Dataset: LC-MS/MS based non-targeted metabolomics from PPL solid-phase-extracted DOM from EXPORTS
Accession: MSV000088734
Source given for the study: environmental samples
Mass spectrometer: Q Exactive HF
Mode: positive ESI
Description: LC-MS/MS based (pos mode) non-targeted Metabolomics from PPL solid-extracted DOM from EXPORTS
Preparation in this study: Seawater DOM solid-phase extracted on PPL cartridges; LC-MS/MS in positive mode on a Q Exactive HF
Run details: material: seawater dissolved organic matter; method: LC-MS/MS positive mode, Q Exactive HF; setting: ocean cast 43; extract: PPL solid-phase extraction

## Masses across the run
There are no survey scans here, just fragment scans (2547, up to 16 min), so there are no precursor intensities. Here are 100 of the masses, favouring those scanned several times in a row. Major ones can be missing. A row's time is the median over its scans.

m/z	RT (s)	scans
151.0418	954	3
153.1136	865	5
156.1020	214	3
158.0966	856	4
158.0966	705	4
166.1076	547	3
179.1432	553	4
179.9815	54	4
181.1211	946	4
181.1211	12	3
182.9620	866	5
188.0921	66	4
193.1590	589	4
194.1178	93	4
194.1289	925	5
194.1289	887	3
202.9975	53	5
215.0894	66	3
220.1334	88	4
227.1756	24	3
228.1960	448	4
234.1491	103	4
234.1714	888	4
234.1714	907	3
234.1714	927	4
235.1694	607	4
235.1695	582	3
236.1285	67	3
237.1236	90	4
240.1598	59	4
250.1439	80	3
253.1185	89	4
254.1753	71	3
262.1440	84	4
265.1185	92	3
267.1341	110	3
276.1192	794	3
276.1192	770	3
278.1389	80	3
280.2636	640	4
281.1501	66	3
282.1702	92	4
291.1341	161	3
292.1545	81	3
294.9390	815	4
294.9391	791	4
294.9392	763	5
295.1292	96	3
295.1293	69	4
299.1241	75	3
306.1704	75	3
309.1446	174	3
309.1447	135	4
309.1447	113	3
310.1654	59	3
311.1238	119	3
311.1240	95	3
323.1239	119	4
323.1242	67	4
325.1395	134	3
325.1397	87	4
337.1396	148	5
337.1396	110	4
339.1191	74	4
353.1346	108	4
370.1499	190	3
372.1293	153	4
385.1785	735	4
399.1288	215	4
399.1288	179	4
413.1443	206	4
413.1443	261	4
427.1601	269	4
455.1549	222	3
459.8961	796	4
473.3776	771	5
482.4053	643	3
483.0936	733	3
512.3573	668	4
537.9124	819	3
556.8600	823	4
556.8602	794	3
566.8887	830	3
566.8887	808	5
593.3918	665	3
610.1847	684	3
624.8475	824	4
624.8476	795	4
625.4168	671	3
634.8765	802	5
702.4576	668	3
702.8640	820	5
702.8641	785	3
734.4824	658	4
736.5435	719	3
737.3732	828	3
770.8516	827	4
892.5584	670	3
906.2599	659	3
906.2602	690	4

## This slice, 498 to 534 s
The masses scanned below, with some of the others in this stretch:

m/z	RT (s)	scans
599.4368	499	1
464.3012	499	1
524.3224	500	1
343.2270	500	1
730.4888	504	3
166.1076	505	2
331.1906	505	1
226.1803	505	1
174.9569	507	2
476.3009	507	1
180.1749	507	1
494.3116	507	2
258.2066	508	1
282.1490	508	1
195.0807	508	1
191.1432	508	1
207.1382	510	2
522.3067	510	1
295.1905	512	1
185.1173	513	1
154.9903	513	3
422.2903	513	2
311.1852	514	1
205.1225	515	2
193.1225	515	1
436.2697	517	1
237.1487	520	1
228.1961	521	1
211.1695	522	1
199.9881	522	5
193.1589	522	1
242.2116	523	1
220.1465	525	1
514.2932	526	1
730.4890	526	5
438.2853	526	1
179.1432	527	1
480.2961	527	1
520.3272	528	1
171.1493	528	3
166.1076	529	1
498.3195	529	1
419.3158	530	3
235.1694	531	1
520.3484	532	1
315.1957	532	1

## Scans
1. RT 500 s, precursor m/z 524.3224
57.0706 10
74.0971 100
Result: Small ions: 74.0971 C4H12N+. Candidate ion formulas, none certain: C28H46NO8+, score 0.28.

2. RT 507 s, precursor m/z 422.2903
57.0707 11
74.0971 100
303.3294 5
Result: Best ion formula, uncertain: C24H40NO5+. This scan alone may not settle the call.
Assigned peaks: 74.0971 = C4H12N+ | 57.0707 = C4H9+

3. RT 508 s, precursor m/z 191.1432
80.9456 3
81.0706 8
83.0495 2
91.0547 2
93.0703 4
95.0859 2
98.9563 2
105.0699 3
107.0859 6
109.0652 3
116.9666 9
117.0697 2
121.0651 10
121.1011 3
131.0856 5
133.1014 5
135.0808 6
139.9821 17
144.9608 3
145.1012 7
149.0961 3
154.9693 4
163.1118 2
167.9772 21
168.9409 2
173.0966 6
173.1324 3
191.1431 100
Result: Composition C13H19O+; not identified further.

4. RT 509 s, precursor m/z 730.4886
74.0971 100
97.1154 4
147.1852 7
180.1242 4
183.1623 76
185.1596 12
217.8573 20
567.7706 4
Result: Small ions: 74.0971 C4H12N+. Candidate ion formulas, none certain: C42H68NO9+, score 0.35.

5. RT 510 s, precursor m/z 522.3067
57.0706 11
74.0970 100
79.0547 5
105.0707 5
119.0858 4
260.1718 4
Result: Best ion formula, uncertain: C28H44NO8+.
Assigned peaks: 119.0858 = C9H11+ | 105.0707 = C8H9+ | 79.0547 = C6H7+ | 74.0970 = C4H12N+ | 57.0706 = C4H9+

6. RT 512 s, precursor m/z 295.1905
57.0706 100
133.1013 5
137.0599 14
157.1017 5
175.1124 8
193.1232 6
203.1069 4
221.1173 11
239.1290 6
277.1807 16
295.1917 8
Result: Tentatively CC(C)(C)C1=CC(O)(CCC(=O)O)C=C(C(C)(C)C)C1=O or a related isomer (C17H26O4, [M+H]+).
Assigned peaks: 295.1917 = C17H27O4+ precursor | 277.1807 = C17H25O3+ (loss of H2O) | 239.1290 = C13H19O4+ (loss of C4H8) | 221.1173 = C13H17O3+ (loss of C4H10O) | 193.1232 = C12H17O2+ | 175.1124 = C12H15O+ | 157.1017 = C12H13+ | 137.0599 = C8H9O2+ | 133.1013 = C10H13+ | 57.0706 = C4H9+
Ranked candidates for C17H26O4 [M+H]+: CC(C)(C)C1=CC(O)(CCC(=O)O)C=C(C(C)(C)C)C1=O 0.25 | not listed 0.75

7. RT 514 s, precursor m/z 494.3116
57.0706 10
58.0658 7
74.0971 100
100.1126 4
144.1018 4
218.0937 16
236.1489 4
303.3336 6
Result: Best ion formula, uncertain: C27H44NO7+. Another ion of the same compound would help confirm this.
Assigned peaks: 218.0937 = C13H14O3+• | 144.1018 = C7H14NO2+ | 100.1126 = C6H14N+ | 74.0971 = C4H12N+ | 58.0658 = C3H8N+ | 57.0706 = C4H9+

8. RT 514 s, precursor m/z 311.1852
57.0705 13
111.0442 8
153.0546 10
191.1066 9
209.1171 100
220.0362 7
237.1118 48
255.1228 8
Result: Likely formula C17H26O5 ([M+H]+, ion C17H27O5+).
Assigned peaks: 255.1228 = C13H19O5+ (loss of C4H8) | 209.1171 = C12H17O3+ | 191.1066 = C12H15O2+ | 153.0546 = C8H9O3+ | 111.0442 = C6H7O2+ | 57.0705 = C4H9+

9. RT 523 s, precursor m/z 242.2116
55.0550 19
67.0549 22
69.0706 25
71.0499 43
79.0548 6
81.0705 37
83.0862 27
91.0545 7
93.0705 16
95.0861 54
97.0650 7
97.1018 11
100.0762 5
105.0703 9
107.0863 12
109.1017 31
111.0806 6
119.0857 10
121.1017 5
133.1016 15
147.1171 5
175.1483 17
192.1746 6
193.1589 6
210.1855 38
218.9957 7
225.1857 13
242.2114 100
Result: Likely formula C14H27NO2 ([M+H]+, ion C14H28NO2+).
Assigned peaks: 242.2114 = C14H28NO2+ precursor | 225.1857 = C14H25O2+ (loss of NH3) | 210.1855 = C13H24NO+ (loss of CH4O) | 193.1589 = C13H21O+ | 192.1746 = C13H22N+ | 175.1483 = C13H19+ | 147.1171 = C11H15+ | 133.1016 = C10H13+ | 121.1017 = C9H13+ | 119.0857 = C9H11+ | 111.0806 = C7H11O+ | 109.1017 = C8H13+ | 107.0863 = C8H11+ | 105.0703 = C8H9+ | 100.0762 = C5H10NO+ | 97.1018 = C7H13+ | 97.0650 = C6H9O+ | 95.0861 = C7H11+ | 93.0705 = C7H9+ | 91.0545 = C7H7+ | 83.0862 = C6H11+ | 81.0705 = C6H9+ | 79.0548 = C6H7+ | 71.0499 = C4H7O+ | 69.0706 = C5H9+ | 67.0549 = C5H7+ | 55.0550 = C4H7+
Ranked candidates for C14H27NO2 [M+H]+: methyl (Z)-13-aminotridec-8-enoate, COC(=O)CCCCCCC=CCCCCN 0.41 | not listed 0.59

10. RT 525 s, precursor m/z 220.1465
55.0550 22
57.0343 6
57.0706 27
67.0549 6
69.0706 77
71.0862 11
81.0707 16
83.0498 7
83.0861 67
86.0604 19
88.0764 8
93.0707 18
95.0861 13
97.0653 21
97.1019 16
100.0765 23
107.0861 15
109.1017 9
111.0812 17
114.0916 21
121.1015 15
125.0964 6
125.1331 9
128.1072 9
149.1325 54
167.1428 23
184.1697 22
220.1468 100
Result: Tentatively 11-chloroundecanamide, NC(=O)CCCCCCCCCCCl or a related isomer (C11H22ClNO, [M+H]+). This scan alone may not settle the call.
Assigned peaks: 220.1468 = C11H23ClNO+ precursor | 184.1697 = C11H22NO+ (loss of HCl) | 128.1072 = C7H14NO+ (loss of C4H9Cl) | 125.1331 = C9H17+ (loss of C2H6ClNO) | 114.0916 = C6H12NO+ | 111.0812 = C7H11O+ | 109.1017 = C8H13+ | 107.0861 = C8H11+ | 100.0765 = C5H10NO+ | 97.1019 = C7H13+ | 97.0653 = C6H9O+ | 95.0861 = C7H11+ | 93.0707 = C7H9+ | 88.0764 = C4H10NO+ | 86.0604 = C4H8NO+ | 83.0861 = C6H11+ | 83.0498 = C5H7O+ | 81.0707 = C6H9+ | 71.0862 = C5H11+ | 69.0706 = C5H9+ | 67.0549 = C5H7+ | 57.0706 = C4H9+ | 57.0343 = C3H5O+ | 55.0550 = C4H7+

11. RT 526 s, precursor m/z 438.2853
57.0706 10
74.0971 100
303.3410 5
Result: Best ion formula, uncertain: C24H40NO6+. This scan alone may not settle the call.
Assigned peaks: 74.0971 = C4H12N+ | 57.0706 = C4H9+

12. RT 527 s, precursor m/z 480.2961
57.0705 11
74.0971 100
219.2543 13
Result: Candidate ion formulas, none certain: C26H42NO7+, score 0.56. Assuming C26H42NO7+: assigned product ions: 74.0971 C4H12N+, 57.0705 C4H9+.

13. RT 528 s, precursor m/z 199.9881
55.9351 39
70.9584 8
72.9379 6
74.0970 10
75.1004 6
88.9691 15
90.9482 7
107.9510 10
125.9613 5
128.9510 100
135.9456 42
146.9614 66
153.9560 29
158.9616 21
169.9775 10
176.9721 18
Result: Reads as inorganic or metal-containing ion.

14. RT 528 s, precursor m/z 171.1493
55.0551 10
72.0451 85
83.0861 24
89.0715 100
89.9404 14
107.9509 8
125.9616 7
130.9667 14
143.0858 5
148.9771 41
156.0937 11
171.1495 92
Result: Likely formula C9H18N2O ([M+H]+, ion C9H19N2O+).
Assigned peaks: 171.1495 = C9H19N2O+ precursor | 89.0715 = C3H9N2O+ (loss of C6H10) | 83.0861 = C6H11+ (loss of C3H8N2O) | 72.0451 = C3H6NO+ (loss of C6H13N) | 55.0551 = C4H7+
Ranked candidates for C9H18N2O [M+H]+: 3-Cyclohexyl-1,1-dimethylurea, CN(C)C(=O)NC1CCCCC1 0.50 | not listed 0.50

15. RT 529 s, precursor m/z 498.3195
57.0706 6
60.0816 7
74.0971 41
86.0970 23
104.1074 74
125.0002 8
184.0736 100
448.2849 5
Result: Likely formula C23H48NO8P ([M+H]+, ion C23H49NO8P+). Class: Glycerophospholipids.
Assigned peaks: 448.2849 = C22H43NO6P+ | 184.0736 = C5H15NO4P+ | 125.0002 = C2H6O4P+ | 104.1074 = C5H14NO+ | 86.0970 = C5H12N+ | 74.0971 = C4H12N+ | 60.0816 = C3H10N+ | 57.0706 = C4H9+

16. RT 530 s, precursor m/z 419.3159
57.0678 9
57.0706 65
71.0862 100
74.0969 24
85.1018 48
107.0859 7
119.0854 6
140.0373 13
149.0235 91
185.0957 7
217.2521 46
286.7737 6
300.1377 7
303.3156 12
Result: Likely formula C26H42O4 ([M+H]+, ion C26H43O4+). Class: Benzene and substituted derivatives. This scan alone may not settle the call.
Assigned peaks: 149.0235 = C8H5O3+ | 119.0854 = C9H11+ | 107.0859 = C8H11+ | 85.1018 = C6H13+ | 71.0862 = C5H11+ | 57.0706 = C4H9+

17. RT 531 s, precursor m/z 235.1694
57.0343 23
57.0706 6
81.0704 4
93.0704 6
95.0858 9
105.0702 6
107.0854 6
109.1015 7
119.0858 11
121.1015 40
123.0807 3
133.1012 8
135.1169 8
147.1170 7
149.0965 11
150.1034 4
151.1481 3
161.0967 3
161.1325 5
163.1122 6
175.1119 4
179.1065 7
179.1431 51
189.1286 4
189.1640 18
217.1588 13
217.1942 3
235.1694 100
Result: Likely formula C15H22O2 ([M+H]+, ion C15H23O2+).
Assigned peaks: 235.1694 = C15H23O2+ precursor | 217.1588 = C15H21O+ (loss of H2O) | 189.1640 = C14H21+ (loss of CH2O2) | 189.1286 = C13H17O+ (loss of C2H6O) | 179.1431 = C12H19O+ (loss of C3H4O) | 179.1065 = C11H15O2+ (loss of C4H8) | 175.1119 = C12H15O+ (loss of C3H8O) | 163.1122 = C11H15O+ (loss of C4H8O) | 161.1325 = C12H17+ (loss of C3H6O2) | 161.0967 = C11H13O+ (loss of C4H10O) | 151.1481 = C11H19+ (loss of C4H4O2) | 149.0965 = C10H13O+ (loss of C5H10O) | 147.1170 = C11H15+ (loss of C4H8O2) | 135.1169 = C10H15+ | 133.1012 = C10H13+ | 123.0807 = C8H11O+ | 121.1015 = C9H13+ | 119.0858 = C9H11+ | 109.1015 = C8H13+ | 107.0854 = C8H11+ | 105.0702 = C8H9+ | 95.0858 = C7H11+ | 93.0704 = C7H9+ | 81.0704 = C6H9+ | 57.0706 = C4H9+ | 57.0343 = C3H5O+

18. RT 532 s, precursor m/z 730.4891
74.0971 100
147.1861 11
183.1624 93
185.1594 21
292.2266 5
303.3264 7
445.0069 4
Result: Small ions: 74.0971 C4H12N+. Candidate ion formulas, none certain: C42H68NO9+, score 0.26.

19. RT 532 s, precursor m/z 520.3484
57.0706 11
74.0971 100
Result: Best ion formula, uncertain: C26H50NO9+. This scan alone may not settle the call.
Assigned peaks: 57.0706 = C4H9+

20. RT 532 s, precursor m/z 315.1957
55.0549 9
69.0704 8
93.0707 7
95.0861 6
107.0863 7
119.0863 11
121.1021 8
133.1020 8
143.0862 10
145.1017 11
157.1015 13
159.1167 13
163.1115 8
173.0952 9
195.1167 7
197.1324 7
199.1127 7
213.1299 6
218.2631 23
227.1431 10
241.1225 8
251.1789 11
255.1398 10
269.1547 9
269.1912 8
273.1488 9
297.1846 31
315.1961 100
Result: Composition C20H27O3+; not identified further.
Assigned peaks: 315.1961 = C20H27O3+ precursor | 273.1488 = C17H21O3+ (loss of C3H6) | 269.1912 = C19H25O+ (loss of CH2O2) | 269.1547 = C18H21O2+ (loss of C2H6O) | 255.1398 = C17H19O2+ (loss of C3H8O) | 241.1225 = C16H17O2+ (loss of C4H10O) | 227.1431 = C16H19O+ (loss of C4H8O2) | 199.1127 = C14H15O+ | 197.1324 = C15H17+ | 195.1167 = C15H15+ | 163.1115 = C11H15O+ | 159.1167 = C12H15+ | 157.1015 = C12H13+ | 145.1017 = C11H13+ | 143.0862 = C11H11+ | 133.1020 = C10H13+ | 121.1021 = C9H13+ | 119.0863 = C9H11+ | 107.0863 = C8H11+ | 95.0861 = C7H11+ | 93.0707 = C7H9+ | 69.0704 = C5H9+ | 55.0549 = C4H7+

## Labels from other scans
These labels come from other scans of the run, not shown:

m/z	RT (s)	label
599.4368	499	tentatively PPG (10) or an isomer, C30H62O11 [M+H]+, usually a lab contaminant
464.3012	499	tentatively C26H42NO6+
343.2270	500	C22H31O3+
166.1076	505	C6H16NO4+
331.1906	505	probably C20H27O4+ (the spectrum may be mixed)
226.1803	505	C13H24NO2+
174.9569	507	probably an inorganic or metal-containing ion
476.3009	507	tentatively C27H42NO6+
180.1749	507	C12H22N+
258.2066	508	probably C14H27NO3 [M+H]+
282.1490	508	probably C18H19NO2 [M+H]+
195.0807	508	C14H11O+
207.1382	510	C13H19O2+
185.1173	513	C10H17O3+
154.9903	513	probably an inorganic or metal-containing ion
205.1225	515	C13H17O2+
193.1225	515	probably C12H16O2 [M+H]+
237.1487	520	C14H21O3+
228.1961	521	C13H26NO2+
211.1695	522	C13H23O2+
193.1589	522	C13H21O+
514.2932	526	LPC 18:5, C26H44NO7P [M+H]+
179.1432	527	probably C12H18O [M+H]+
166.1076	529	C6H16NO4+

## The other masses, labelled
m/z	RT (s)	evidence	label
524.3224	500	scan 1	no label
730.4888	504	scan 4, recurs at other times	no label (perhaps background, or a peak's tail)
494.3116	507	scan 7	tentatively C27H44NO7+
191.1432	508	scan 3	probably C13H19O+
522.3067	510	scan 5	tentatively C28H44NO8+
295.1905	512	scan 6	tentatively CC(C)(C)C1=CC(O)(CCC(=O)O)C=C(C(C)(C)C)C1=O or an isomer, C17H26O4 [M+H]+, usually a lab contaminant
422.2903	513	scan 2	tentatively C24H40NO5+
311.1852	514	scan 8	probably C17H26O5 [M+H]+
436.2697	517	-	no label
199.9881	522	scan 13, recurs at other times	probably an inorganic or metal-containing ion (perhaps background, or a peak's tail)
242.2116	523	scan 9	probably C14H27NO2 [M+H]+
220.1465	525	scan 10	tentatively 11-chloroundecanamide or an isomer, C11H22ClNO [M+H]+, usually a lab contaminant
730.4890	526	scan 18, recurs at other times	no label (perhaps background, or a peak's tail)
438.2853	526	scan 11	tentatively C24H40NO6+
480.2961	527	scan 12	no label
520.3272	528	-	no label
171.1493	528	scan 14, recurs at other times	probably C9H18N2O [M+H]+ (perhaps background, or a peak's tail)
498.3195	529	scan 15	probably C23H48NO8P [M+H]+
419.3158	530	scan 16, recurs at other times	probably C26H42O4 [M+H]+ (perhaps background, or a peak's tail)
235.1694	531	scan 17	probably C15H22O2 [M+H]+
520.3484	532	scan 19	tentatively C26H50NO9+
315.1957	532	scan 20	C20H27O3+